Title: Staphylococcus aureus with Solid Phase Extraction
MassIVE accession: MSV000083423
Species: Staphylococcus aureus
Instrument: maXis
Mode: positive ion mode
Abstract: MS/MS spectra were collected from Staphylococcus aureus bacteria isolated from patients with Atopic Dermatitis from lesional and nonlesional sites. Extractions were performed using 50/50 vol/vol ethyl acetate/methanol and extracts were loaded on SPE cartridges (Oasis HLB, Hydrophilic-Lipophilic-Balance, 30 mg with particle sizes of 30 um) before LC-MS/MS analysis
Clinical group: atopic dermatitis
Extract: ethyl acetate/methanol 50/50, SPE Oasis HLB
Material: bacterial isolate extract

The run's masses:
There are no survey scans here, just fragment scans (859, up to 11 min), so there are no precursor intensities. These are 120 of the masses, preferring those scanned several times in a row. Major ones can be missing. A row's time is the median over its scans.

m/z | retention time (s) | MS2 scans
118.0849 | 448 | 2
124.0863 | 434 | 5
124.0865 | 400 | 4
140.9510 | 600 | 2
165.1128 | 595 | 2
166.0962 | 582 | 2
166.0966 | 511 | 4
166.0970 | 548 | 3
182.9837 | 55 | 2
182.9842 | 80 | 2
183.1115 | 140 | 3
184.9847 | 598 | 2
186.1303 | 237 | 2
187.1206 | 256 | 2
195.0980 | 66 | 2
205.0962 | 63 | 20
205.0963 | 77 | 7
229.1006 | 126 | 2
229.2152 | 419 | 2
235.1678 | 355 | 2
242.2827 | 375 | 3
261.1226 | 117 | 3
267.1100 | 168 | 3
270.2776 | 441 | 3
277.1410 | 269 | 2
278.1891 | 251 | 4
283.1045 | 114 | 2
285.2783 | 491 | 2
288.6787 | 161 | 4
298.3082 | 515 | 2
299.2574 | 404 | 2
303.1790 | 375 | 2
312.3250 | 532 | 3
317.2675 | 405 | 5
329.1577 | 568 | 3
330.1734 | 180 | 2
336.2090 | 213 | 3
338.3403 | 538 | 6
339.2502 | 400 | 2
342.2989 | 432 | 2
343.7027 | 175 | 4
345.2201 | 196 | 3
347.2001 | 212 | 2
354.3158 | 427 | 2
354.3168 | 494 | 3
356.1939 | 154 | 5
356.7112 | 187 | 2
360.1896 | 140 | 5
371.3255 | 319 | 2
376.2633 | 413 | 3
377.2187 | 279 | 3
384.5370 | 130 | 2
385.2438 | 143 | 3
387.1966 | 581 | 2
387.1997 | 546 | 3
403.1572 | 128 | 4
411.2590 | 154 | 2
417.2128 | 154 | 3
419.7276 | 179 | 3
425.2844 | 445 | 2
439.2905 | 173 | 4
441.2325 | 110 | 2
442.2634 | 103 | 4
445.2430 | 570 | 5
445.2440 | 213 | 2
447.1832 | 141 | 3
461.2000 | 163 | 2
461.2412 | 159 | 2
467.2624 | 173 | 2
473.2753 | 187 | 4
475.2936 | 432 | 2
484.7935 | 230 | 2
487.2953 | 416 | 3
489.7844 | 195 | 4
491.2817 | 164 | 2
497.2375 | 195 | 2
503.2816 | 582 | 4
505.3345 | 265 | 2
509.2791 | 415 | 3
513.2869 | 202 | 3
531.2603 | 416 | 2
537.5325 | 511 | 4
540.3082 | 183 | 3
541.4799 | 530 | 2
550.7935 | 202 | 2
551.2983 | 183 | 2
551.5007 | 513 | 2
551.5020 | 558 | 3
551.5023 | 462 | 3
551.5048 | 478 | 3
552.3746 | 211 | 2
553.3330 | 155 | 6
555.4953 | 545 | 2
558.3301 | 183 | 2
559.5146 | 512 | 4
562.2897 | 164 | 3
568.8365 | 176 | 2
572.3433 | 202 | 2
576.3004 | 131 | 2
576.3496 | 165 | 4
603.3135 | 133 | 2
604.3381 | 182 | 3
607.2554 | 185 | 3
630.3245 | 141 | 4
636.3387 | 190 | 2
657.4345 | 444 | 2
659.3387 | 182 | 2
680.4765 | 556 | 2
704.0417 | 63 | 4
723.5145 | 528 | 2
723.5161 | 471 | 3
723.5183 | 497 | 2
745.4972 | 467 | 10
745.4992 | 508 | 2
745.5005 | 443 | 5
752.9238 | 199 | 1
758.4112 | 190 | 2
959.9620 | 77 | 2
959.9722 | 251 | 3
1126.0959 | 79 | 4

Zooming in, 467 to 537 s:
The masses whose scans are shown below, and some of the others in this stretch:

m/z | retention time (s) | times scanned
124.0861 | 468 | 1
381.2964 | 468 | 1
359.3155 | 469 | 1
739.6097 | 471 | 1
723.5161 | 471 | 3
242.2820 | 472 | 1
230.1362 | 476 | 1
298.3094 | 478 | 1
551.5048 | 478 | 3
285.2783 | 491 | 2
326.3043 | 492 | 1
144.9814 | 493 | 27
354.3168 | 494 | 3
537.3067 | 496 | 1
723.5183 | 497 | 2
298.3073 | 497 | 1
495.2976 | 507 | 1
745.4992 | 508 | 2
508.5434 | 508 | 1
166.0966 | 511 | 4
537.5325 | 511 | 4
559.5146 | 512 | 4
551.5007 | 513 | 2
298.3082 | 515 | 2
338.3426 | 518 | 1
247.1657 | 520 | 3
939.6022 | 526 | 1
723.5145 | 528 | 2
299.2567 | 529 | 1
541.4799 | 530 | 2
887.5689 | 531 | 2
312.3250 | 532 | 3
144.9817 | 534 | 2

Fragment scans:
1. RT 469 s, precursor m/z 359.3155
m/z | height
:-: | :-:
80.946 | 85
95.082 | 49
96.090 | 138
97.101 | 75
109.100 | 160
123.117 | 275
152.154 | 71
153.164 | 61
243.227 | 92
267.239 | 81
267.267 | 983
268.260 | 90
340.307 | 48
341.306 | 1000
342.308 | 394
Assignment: Likely the lipid MG 18:0 (C21H42O4, [M+H]+).
Fragment ions: 341.306 C21H41O3+ (H2O lost); 267.267 C18H35O+ (C3H8O3 lost); 153.164 C11H21+; 123.117 C9H15+; 109.100 C8H13+; 97.101 C7H13+

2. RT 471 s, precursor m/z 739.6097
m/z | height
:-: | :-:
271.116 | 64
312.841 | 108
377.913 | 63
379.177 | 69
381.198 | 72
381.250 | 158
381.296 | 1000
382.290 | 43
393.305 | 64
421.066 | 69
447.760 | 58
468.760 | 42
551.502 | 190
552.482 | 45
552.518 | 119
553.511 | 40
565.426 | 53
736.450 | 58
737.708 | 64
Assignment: Appears at about the same time as scan 1, and together they fit one molecule, C21H42O4, as [M+H]+ there and [2M+Na]+ here. The ion is then C42H84NaO8+.
Fragment ions: 553.511 C35H69O4+

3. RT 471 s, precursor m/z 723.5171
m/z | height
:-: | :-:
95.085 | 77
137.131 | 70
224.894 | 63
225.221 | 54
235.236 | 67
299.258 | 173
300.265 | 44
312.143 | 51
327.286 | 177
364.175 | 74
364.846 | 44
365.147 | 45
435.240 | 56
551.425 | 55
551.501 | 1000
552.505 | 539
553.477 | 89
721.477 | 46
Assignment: C38H76O10P+; most likely C38H75O10P as [M+H]+. No structure assigned. Class: Glycerophospholipids.
Fragment ions: 551.501 C35H67O4+; 327.286 C20H39O3+; 299.258 C18H35O3+; 225.221 C15H29O+; 137.131 C10H17+; 95.085 C7H11+

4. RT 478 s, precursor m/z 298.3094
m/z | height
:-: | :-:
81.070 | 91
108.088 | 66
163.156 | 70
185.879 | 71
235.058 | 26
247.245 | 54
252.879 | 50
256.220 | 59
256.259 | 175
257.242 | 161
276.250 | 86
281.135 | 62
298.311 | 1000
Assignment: The ion is C19H40NO+. A better scan would help confirm this.

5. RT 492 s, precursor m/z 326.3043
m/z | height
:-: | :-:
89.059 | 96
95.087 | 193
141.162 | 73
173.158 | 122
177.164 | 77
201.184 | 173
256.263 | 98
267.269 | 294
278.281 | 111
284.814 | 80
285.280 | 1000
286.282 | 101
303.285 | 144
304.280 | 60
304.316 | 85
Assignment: Ion formula probably C20H40NO2+.
Fragment ions: 285.280 C18H37O2+ (C2H3N lost); 278.281 C19H36N+ (CH4O2 lost); 267.269 C18H35O+ (C2H5NO lost); 256.263 C16H34NO+ (C4H6O lost); 201.184 C12H25O2+; 177.164 C13H21+; 141.162 C10H21+; 95.087 C7H11+

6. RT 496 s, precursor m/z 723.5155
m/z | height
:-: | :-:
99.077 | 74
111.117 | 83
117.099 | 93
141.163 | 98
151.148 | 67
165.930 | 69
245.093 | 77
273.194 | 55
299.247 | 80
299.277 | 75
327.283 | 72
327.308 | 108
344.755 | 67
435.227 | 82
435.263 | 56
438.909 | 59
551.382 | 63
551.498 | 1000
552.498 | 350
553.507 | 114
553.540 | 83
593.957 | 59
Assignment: C38H76O10P+; most likely C38H75O10P as [M+H]+. No structure assigned.
Fragment ions: 151.148 C11H19+; 141.163 C10H21+; 111.117 C8H15+

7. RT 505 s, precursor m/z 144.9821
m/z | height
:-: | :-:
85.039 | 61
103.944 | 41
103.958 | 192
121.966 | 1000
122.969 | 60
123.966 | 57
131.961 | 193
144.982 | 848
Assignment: Ion formula probably C5H2N2NaS+. A better scan would help confirm this. Some main peaks are unassigned, so the spectrum may be mixed.

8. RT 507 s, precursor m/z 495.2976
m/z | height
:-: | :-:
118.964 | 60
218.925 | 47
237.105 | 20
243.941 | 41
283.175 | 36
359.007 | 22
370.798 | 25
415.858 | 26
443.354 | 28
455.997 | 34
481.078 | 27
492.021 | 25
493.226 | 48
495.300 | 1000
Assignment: The ion is C29H45NaO3P+. Another ion of the same compound would help confirm this.

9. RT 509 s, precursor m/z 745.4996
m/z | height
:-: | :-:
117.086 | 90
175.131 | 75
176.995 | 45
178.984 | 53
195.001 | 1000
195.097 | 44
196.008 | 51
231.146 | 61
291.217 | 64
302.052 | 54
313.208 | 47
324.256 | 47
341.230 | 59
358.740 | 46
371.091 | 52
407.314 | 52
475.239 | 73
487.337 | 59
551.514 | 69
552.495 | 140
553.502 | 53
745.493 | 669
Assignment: Ion formula probably C38H75NaO10P+.
Fragment ions: 745.493 C38H75NaO10P+ precursor; 487.337 C23H52O8P+; 475.239 C21H41NaO8P+; 195.097 C9H16NaO3+; 195.001 C3H9NaO6P+; 175.131 C9H19O3+

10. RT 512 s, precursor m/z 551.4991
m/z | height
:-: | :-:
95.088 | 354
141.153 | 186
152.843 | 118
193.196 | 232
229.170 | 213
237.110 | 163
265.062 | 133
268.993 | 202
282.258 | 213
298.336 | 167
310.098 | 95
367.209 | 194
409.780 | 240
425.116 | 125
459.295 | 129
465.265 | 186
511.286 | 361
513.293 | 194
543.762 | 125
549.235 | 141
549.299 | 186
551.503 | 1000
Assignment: Ion formula probably C35H67O4+. A better scan would help confirm this. Some main peaks are unassigned, so the spectrum may be mixed.

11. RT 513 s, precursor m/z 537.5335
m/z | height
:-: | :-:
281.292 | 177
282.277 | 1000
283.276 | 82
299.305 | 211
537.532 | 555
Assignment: Tentatively N-[2-(hexadecanoylamino)ethyl]hexadecanamide, CCCCCCCCCCCCCCCC(=O)NCCNC(=O)CCCCCCCCCCCCCCC or a related isomer (C34H68N2O2, [M+H]+).
Fragment ions: 537.532 C34H69N2O2+ precursor; 299.305 C18H39N2O+; 283.276 C17H35N2O+; 282.277 C18H36NO+; 281.292 C18H37N2+

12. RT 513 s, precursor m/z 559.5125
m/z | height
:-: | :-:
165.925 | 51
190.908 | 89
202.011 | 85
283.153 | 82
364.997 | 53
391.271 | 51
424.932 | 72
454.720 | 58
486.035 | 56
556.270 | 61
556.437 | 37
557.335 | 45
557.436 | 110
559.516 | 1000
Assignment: Comes out with scan 11, and the two masses fit one molecule, C34H68N2O2, as [M+H]+ there and [M+Na]+ here. So this ion is probably C34H68N2NaO2+.

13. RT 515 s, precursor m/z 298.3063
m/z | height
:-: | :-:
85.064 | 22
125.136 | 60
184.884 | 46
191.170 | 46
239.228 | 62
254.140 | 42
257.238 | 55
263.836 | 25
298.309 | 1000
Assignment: Ion formula probably C19H40NO+. A better scan would help confirm this.

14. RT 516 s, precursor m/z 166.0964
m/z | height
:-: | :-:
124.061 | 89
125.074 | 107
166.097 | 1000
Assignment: Ion formula probably C8H12N3O+. A better scan would help confirm this.

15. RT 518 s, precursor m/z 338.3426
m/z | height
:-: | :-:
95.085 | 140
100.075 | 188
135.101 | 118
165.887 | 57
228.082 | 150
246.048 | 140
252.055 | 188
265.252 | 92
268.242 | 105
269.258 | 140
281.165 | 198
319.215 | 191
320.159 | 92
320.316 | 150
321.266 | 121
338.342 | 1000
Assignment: Ion formula probably C22H44NO+. A better scan would help confirm this.

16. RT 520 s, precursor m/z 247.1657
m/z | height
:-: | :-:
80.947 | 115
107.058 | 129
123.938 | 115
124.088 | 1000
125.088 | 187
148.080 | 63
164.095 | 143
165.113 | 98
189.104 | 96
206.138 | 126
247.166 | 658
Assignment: The ion is C12H19N6+. A better scan would help confirm this.
Fragment ions: 247.166 C12H19N6+ precursor; 206.138 C10H16N5+ (C2H3N lost); 165.113 C8H13N4+ (C4H6N2 lost); 124.088 C6H10N3+

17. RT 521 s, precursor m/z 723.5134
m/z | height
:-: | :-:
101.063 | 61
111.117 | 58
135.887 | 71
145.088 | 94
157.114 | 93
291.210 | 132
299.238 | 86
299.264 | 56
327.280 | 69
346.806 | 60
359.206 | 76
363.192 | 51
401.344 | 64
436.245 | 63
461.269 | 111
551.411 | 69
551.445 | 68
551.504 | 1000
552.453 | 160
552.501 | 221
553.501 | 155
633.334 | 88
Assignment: C38H76O10P+; most likely C38H75O10P as [M+H]+. No structure assigned.
Fragment ions: 551.504 C35H67O4+; 359.206 C18H31O7+; 299.238 C21H31O+; 111.117 C8H15+

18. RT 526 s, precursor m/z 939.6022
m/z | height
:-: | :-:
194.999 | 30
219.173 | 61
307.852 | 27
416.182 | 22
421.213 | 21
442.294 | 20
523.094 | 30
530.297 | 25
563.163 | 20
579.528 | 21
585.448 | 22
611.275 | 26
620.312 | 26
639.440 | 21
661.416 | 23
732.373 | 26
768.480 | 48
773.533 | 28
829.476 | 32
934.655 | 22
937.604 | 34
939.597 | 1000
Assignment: Ion formula probably C56H84NaO10+. Another ion of the same compound would help confirm this.
Fragment ions: 939.597 C56H84NaO10+ precursor; 829.476 C48H70NaO10+; 661.416 C43H58NaO4+; 611.275 C32H44NaO10+

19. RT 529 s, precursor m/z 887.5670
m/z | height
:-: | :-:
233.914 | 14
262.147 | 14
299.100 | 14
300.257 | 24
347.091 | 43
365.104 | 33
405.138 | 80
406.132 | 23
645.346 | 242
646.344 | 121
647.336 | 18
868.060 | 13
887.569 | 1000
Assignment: Ion formula probably C45H84NaO15+.
Fragment ions: 887.569 C45H84NaO15+ precursor; 645.346 C30H54NaO13+
Ranked candidates for C45H84O15 [M+Na]+: Lutoside, CCCCCCCCCCCCCCC(=O)OCC(O)COC1OC(COC(=O)CCCCCCCCCCCC(C)C)C(O)C(OC2OC(CO)C(O)C(O)C2O)C1O, p=0.07; CCCCCCCCCCCCCCC(=O)OCC(O)COC1OC(COC(=O)CCCCCCCCCCCCCC)C(O)C(OC2OC(CO)C(O)C(O)C2O)C1O, p=0.03; something else, p=0.90

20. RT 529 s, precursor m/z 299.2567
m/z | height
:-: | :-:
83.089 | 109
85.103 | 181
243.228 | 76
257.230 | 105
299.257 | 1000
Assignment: Ion formula probably C18H35O3+.

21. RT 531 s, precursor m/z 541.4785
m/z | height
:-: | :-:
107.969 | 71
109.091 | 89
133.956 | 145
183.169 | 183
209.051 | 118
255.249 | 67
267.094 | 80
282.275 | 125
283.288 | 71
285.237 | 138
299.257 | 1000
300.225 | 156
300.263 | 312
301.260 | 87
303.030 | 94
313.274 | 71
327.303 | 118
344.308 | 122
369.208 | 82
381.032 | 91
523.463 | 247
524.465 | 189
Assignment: Ion formula probably C33H65O5+.

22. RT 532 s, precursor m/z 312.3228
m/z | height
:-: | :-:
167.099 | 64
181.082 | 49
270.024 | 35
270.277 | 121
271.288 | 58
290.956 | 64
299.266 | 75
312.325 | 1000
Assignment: The ion is C20H42NO+. A better scan would help confirm this.

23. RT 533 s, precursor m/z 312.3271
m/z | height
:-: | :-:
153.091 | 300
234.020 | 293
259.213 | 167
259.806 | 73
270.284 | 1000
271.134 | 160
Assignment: Ion formula probably C20H42NO+. A better scan would help confirm this.

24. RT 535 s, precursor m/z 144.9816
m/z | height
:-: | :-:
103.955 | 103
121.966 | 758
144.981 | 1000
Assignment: Likely inorganic or metal-containing ion.

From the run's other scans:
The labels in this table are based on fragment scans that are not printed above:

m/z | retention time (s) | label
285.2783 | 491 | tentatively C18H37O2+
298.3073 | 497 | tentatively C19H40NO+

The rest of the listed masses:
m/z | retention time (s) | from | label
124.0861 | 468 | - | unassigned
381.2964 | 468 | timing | probably [M+Na]+ of the molecule that gives 359.3155 (likely MG 18:0)
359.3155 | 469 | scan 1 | likely MG 18:0, C21H42O4 [M+H]+
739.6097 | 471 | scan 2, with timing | probably [2M+Na]+ of the molecule that gives 359.3155 (likely MG 18:0)
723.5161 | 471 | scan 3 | probably C38H75O10P [M+H]+
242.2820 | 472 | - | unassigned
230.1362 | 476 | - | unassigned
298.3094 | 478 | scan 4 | probably C19H40NO+
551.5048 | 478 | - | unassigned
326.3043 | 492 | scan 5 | tentatively C20H40NO2+
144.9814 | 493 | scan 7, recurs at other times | tentatively C5H2N2NaS+ (the spectrum may be mixed) (perhaps background, or a peak's tail)
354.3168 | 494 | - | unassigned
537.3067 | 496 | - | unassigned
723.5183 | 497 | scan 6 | probably C38H75O10P [M+H]+
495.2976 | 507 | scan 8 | probably C29H45NaO3P+
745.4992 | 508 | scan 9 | tentatively C38H75NaO10P+
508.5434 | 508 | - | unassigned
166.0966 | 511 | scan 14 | tentatively C8H12N3O+
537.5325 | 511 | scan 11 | tentatively N-[2-(hexadecanoylamino)ethyl]hexadecanamide or an isomer, C34H68N2O2 [M+H]+, usually a lab contaminant
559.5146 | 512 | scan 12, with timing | probably [M+Na]+ of the molecule that gives 537.5325 (tentatively N-[2-(hexadecanoylamino)ethyl]hexadecanamide or an isomer), usually a lab contaminant
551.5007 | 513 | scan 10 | tentatively C35H67O4+ (the spectrum may be mixed)
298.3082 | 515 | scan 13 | tentatively C19H40NO+
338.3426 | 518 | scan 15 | tentatively C22H44NO+
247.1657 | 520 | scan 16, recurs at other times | probably C12H19N6+ (perhaps background, or a peak's tail)
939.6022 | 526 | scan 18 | tentatively C56H84NaO10+
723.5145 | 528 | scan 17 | probably C38H75O10P [M+H]+
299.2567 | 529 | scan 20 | tentatively C18H35O3+
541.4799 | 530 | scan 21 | tentatively C33H65O5+
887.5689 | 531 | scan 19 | tentatively C45H84NaO15+
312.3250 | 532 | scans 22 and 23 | probably C20H42NO+
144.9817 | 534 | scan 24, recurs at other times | probably an inorganic or metal-containing ion (perhaps background, or a peak's tail)

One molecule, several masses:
- At 469 s, 3 masses probably come from one molecule, likely MG 18:0 (C21H42O4): 359.3155 [M+H]+, 381.2964 [M+Na]+ and 739.6097 [2M+Na]+.
- At 511 s, 2 masses probably come from one molecule, tentatively N-[2-(hexadecanoylamino)ethyl]hexadecanamide or an isomer (C34H68N2O2), usually a lab contaminant: 537.5325 [M+H]+ and 559.5146 [M+Na]+.